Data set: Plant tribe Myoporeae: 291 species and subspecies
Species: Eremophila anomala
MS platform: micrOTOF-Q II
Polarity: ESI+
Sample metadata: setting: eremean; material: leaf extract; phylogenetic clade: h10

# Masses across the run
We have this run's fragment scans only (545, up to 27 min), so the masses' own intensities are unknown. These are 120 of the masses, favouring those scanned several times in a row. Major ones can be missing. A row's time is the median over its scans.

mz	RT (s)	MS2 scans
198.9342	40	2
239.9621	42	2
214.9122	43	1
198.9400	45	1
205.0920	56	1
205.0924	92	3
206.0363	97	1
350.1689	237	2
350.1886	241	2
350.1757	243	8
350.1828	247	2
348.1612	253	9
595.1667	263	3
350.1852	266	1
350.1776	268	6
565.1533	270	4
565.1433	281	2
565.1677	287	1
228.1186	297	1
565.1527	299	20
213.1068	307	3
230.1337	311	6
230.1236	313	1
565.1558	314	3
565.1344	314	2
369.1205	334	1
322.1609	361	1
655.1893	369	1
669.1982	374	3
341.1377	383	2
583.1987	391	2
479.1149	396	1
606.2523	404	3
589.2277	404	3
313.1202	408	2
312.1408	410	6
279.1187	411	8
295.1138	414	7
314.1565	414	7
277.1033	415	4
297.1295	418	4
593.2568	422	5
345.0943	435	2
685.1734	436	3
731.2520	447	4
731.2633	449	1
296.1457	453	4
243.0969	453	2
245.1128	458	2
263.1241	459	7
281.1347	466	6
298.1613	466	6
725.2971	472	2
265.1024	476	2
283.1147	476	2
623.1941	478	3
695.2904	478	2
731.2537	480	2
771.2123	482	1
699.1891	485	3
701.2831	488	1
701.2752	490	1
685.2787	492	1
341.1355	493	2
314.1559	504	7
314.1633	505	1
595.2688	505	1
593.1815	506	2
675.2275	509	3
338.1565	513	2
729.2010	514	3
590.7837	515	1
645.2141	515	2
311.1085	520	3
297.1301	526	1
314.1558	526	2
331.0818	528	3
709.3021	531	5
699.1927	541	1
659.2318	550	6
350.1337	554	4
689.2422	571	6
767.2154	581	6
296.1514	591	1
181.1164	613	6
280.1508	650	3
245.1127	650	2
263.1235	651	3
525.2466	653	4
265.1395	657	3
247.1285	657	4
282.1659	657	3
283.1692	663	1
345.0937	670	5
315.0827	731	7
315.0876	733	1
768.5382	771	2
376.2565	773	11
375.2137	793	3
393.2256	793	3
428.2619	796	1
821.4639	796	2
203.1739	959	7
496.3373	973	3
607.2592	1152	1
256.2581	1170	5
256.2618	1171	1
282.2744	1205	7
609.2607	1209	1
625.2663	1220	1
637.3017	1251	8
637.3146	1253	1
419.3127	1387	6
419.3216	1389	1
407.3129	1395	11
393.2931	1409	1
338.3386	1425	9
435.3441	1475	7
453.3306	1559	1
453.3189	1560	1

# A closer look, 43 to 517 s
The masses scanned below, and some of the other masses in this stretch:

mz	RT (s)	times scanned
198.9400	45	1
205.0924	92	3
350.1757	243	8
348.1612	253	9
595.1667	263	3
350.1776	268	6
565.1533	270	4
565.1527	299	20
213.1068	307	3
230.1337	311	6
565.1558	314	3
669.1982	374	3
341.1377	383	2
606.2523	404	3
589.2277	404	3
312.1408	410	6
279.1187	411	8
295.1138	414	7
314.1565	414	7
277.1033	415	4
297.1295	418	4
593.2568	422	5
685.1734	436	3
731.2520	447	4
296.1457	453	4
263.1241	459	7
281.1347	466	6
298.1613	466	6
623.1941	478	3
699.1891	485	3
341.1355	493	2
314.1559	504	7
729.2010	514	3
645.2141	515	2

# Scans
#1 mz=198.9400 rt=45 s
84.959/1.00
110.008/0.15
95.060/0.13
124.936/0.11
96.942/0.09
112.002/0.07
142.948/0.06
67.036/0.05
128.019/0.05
Reads as inorganic or metal-containing ion. Confidence 0.80.

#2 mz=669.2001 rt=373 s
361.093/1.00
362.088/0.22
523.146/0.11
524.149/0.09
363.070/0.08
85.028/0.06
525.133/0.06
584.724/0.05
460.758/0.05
Ion C30H37O17+, likely [M+H]+ of C30H36O17; structure open. Confidence 0.96.
Peak formulas, by exact mass:
- 85.028 C4H5O2+
- 363.070 C17H15O9+
- 523.146 C24H27O13+
- 525.133 C27H25O11+

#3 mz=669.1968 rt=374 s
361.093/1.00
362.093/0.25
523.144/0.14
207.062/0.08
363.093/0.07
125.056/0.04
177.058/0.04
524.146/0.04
Ion C30H37O17+, likely [M+H]+ of C30H36O17; structure open. This scan alone may not settle the call. Confidence 0.92.
Peak formulas, by exact mass:
- 361.093 C18H17O8+
- 363.093 C14H19O11+
- 523.144 C24H27O13+

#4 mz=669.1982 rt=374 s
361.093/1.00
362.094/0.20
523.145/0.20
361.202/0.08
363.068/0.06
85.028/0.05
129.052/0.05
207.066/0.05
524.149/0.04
Ion C30H37O17+, likely [M+H]+ of C30H36O17; structure open. Confidence 0.96.
Peak formulas, by exact mass:
- 85.028 C4H5O2+
- 207.066 C11H11O4+
- 361.202 C21H29O5+
- 523.145 C24H27O13+

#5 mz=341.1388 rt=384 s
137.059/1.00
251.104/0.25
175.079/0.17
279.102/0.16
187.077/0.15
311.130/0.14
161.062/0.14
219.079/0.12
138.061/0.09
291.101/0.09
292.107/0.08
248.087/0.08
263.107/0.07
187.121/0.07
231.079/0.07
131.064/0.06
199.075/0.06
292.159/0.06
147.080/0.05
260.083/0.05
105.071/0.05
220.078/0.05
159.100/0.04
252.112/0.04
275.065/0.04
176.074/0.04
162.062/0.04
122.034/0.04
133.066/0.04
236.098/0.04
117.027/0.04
The ion is C20H21O5+. Confidence 1.00.
Peak formulas, by exact mass:
- 105.071 C8H9+
- 137.059 C8H9O2+
- 147.080 C10H11O+
- 159.100 C8H15O3+
- 187.077 C12H11O2+
- 199.075 C13H11O2+
- 219.079 C16H11O+
- 231.079 C17H11O+
- 251.104 C17H15O2+ loss of C3H6O3
- 263.107 C18H15O2+ loss of C2H6O3
- 279.102 C18H15O3+ loss of C2H6O2
- 291.101 C19H15O3+
- 311.130 C19H19O4+ loss of CH2O

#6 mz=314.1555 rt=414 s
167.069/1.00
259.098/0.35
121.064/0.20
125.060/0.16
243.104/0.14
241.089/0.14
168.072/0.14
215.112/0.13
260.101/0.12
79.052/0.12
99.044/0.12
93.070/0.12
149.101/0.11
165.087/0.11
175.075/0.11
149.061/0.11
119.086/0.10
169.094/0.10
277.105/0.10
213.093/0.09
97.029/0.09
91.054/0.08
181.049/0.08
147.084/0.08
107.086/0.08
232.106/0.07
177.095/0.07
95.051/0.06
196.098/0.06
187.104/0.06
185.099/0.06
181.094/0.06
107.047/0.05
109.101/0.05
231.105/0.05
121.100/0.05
Ion C15H24NO6+, likely [M+NH4]+ of C15H20O6; structure open. This scan alone may not settle the call. Confidence 0.74.
Peak formulas, by exact mass:
- 91.054 C7H7+
- 93.070 C7H9+
- 95.051 C6H7O+
- 97.029 C5H5O2+
- 99.044 C5H7O2+
- 107.086 C8H11+
- 109.101 C8H13+
- 119.086 C9H11+
- 121.064 C8H9O+
- 121.100 C9H13+
- 125.060 C7H9O2+
- 149.061 C9H9O2+
- 167.069 C9H11O3+
- 181.049 C9H9O4+
- 196.098 C10H14NO3+
- 213.093 C14H13O2+
- 243.104 C15H15O3+

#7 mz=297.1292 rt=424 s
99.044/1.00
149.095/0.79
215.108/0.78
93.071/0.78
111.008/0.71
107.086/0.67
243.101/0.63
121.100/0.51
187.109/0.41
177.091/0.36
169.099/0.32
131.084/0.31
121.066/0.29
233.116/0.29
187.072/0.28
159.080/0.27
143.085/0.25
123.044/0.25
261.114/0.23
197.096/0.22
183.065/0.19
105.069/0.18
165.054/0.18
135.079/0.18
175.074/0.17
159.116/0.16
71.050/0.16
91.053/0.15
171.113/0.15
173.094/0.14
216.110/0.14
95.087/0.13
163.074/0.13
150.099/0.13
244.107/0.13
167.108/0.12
Elutes with scan 6, and together they fit one molecule, C15H20O6, as [M+NH4]+ there and [M+H]+ here. That would make the ion C15H21O6+.
Peak formulas, by exact mass:
- 71.050 C4H7O+
- 91.053 C7H7+
- 93.071 C7H9+
- 95.087 C7H11+
- 99.044 C5H7O2+
- 105.069 C8H9+
- 107.086 C8H11+
- 111.008 C5H3O3+
- 121.066 C8H9O+
- 121.100 C9H13+
- 123.044 C7H7O2+
- 131.084 C10H11+
- 135.079 C9H11O+
- 143.085 C11H11+
- 149.095 C10H13O+
- 159.080 C11H11O+
- 159.116 C12H15+
- 163.074 C10H11O2+
- 165.054 C9H9O3+
- 167.108 C10H15O2+
- 175.074 C11H11O2+
- 177.091 C11H13O2+
- 183.065 C9H11O4+
- 197.096 C14H13O+
- 215.108 C14H15O2+
- 233.116 C14H17O3+ loss of CH2O2 + H2O
- 243.101 C15H15O3+ loss of 3 H2O
- 261.114 C15H17O4+ loss of 2 H2O

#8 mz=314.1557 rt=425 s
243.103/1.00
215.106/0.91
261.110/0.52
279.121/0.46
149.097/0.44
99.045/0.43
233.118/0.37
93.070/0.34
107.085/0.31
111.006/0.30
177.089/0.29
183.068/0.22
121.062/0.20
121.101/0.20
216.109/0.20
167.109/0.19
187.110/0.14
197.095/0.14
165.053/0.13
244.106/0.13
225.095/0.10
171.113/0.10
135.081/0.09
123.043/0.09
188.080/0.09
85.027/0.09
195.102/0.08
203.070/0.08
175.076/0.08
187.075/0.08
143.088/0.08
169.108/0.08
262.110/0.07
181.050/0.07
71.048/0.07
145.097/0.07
The ion is C15H24NO6+. Confidence 0.95.
Peak formulas, by exact mass:
- 71.048 C4H7O+
- 85.027 C4H5O2+
- 93.070 C7H9+
- 99.045 C5H7O2+
- 107.085 C8H11+
- 111.006 C5H3O3+
- 121.101 C9H13+
- 123.043 C7H7O2+
- 135.081 C9H11O+
- 149.097 C10H13O+
- 165.053 C9H9O3+
- 177.089 C11H13O2+
- 181.050 C9H9O4+
- 187.075 C12H11O2+
- 187.110 C13H15O+
- 195.102 C11H15O3+
- 197.095 C14H13O+
- 203.070 C12H11O3+
- 215.106 C14H15O2+
- 233.118 C14H17O3+
- 243.103 C15H15O3+
- 261.110 C15H17O4+ loss of 2 H2O + NH3
- 279.121 C15H19O5+ loss of H2O + NH3

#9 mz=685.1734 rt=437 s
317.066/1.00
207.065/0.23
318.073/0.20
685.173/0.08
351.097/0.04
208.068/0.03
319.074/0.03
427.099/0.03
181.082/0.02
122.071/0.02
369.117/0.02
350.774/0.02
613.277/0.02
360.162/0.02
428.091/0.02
The ion is C33H33O16+. Confidence 0.98. Likely class: Flavonoids.
Peak formulas, by exact mass:
- 207.065 C11H11O4+
- 317.066 C16H13O7+
- 685.173 precursor

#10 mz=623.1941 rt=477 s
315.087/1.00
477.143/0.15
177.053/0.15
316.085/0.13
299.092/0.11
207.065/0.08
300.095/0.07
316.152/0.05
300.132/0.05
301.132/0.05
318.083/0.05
Ion C29H35O15+, likely [M+H]+ of C29H34O15; structure open. Confidence 0.94.
Peak formulas, by exact mass:
- 177.053 C10H9O3+
- 207.065 C11H11O4+
- 299.092 C17H15O5+
- 315.087 C17H15O6+
- 477.143 C23H25O11+
Candidates for C29H34O15 [M+H]+, with the chance of each:
- Pectolinarin, COc1ccc(-c2cc(=O)c3c(O)c(OC)c(OC4OC(COC5OC(C)C(O)C(O)C5O)C(O)C(O)C4O)cc3o2)cc1 (9%)
- COc1cc(O)c2c(=O)c(OC)c(-c3ccc(OC4OC(COC5OC(C)C(O)C(O)C5O)C(O)C(O)C4O)cc3)oc2c1 (3%)
- something else (88%)

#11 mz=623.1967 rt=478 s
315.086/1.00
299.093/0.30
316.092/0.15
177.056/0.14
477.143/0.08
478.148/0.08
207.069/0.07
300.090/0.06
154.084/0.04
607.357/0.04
Ion C29H35O15+, likely [M+H]+ of C29H34O15; structure open. Confidence 0.93.
Peak formulas, by exact mass:
- 177.056 C10H9O3+
- 299.093 C17H15O5+
- 315.086 C17H15O6+
- 477.143 C23H25O11+
Candidates for C29H34O15 [M+H]+, with the chance of each:
- Pectolinarin, COc1ccc(-c2cc(=O)c3c(O)c(OC)c(OC4OC(COC5OC(C)C(O)C(O)C5O)C(O)C(O)C4O)cc3o2)cc1 (9%)
- COc1cc(O)c2c(=O)c(OC)c(-c3ccc(OC4OC(COC5OC(C)C(O)C(O)C5O)C(O)C(O)C4O)cc3)oc2c1 (3%)
- something else (88%)

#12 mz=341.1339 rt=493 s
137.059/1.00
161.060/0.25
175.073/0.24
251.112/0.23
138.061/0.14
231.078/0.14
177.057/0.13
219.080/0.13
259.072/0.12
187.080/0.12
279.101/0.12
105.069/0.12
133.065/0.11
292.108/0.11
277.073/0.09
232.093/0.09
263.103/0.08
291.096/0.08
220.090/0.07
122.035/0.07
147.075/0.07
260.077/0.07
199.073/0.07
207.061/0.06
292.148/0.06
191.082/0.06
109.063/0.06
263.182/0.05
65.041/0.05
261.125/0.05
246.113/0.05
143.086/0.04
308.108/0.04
The ion is C20H21O5+. Confidence 1.00.
Peak formulas, by exact mass:
- 105.069 C8H9+
- 133.065 C9H9O+
- 137.059 C8H9O2+
- 143.086 C11H11+
- 161.060 C10H9O2+
- 175.073 C11H11O2+
- 199.073 C13H11O2+
- 219.080 C16H11O+
- 231.078 C17H11O+
- 261.125 C19H17O+ loss of CH4O4
- 279.101 C18H15O3+ loss of C2H6O2
Candidates for C20H22O6 [M+H-H2O]+, with the chance of each:
- Dehydrodiconiferyl alcohol, COc1cc(C2Oc3c(OC)cc(C=CCO)cc3C2CO)ccc1O (8%)
- COc1cc(C2Oc3cc(C=CCO)cc(OC)c3C2CO)ccc1O (4%)
- something else (88%)

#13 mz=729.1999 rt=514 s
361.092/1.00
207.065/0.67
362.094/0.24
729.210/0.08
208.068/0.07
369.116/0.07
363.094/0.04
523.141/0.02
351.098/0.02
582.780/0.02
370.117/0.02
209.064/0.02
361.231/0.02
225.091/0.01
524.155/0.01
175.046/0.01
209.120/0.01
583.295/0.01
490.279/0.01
The ion is C35H37O17+. Confidence 0.99. Likely class: Flavonoids.
Peak formulas, by exact mass:
- 207.065 C11H11O4+
- 361.092 C18H17O8+
- 369.116 C17H21O9+
- 729.210 precursor

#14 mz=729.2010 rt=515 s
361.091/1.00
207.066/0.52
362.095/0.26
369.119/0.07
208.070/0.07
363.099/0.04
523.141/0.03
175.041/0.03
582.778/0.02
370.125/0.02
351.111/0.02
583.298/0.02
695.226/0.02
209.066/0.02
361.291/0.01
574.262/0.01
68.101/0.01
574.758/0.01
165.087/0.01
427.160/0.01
The ion is C35H37O17+. Confidence 0.99. Likely class: Flavonoids.
Peak formulas, by exact mass:
- 207.066 C11H11O4+
- 361.091 C18H17O8+
- 369.119 C17H21O9+

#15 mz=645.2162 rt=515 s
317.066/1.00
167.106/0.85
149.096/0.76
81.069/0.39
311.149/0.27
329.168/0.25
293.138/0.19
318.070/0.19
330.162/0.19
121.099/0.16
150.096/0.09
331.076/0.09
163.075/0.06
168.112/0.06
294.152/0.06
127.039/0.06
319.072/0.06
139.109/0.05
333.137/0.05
The ion is C32H37O14+. Confidence 0.99. Likely class: Flavonoids.
Peak formulas, by exact mass:
- 81.069 C6H9+
- 127.039 C6H7O3+
- 149.096 C10H13O+
- 163.075 C10H11O2+
- 167.106 C10H15O2+
- 293.138 C16H21O5+
- 311.149 C16H23O6+
- 317.066 C16H13O7+

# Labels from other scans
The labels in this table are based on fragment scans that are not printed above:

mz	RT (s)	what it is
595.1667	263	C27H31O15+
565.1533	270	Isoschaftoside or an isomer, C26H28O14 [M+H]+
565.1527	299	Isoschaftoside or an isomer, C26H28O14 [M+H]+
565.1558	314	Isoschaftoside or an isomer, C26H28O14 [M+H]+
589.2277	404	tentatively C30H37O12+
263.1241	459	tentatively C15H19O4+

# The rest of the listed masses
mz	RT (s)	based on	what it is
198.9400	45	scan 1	probably an inorganic or metal-containing ion
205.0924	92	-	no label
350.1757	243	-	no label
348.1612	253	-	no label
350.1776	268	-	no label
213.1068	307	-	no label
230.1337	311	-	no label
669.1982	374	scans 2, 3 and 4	probably C30H36O17 [M+H]+
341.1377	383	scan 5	C20H21O5+
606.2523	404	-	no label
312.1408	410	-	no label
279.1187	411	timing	probably [M+H-H2O]+ of the molecule that gives 314.1565 (C15H20O6)
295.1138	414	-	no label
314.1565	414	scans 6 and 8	probably C15H20O6 [M+NH4]+
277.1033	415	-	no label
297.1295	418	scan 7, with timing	probably [M+H]+ of the molecule that gives 314.1565 (C15H20O6)
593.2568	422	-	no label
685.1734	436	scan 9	C33H33O16+
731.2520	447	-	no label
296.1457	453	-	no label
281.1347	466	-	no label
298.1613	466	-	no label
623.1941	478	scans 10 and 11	probably C29H34O15 [M+H]+
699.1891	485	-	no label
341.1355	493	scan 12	C20H21O5+
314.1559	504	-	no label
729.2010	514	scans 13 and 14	C35H37O17+
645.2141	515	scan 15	C32H37O14+

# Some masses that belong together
- At 414 s, 3 masses probably come from one molecule, C15H20O6: 314.1565 [M+NH4]+, 297.1295 [M+H]+ and 279.1187 [M+H-H2O]+.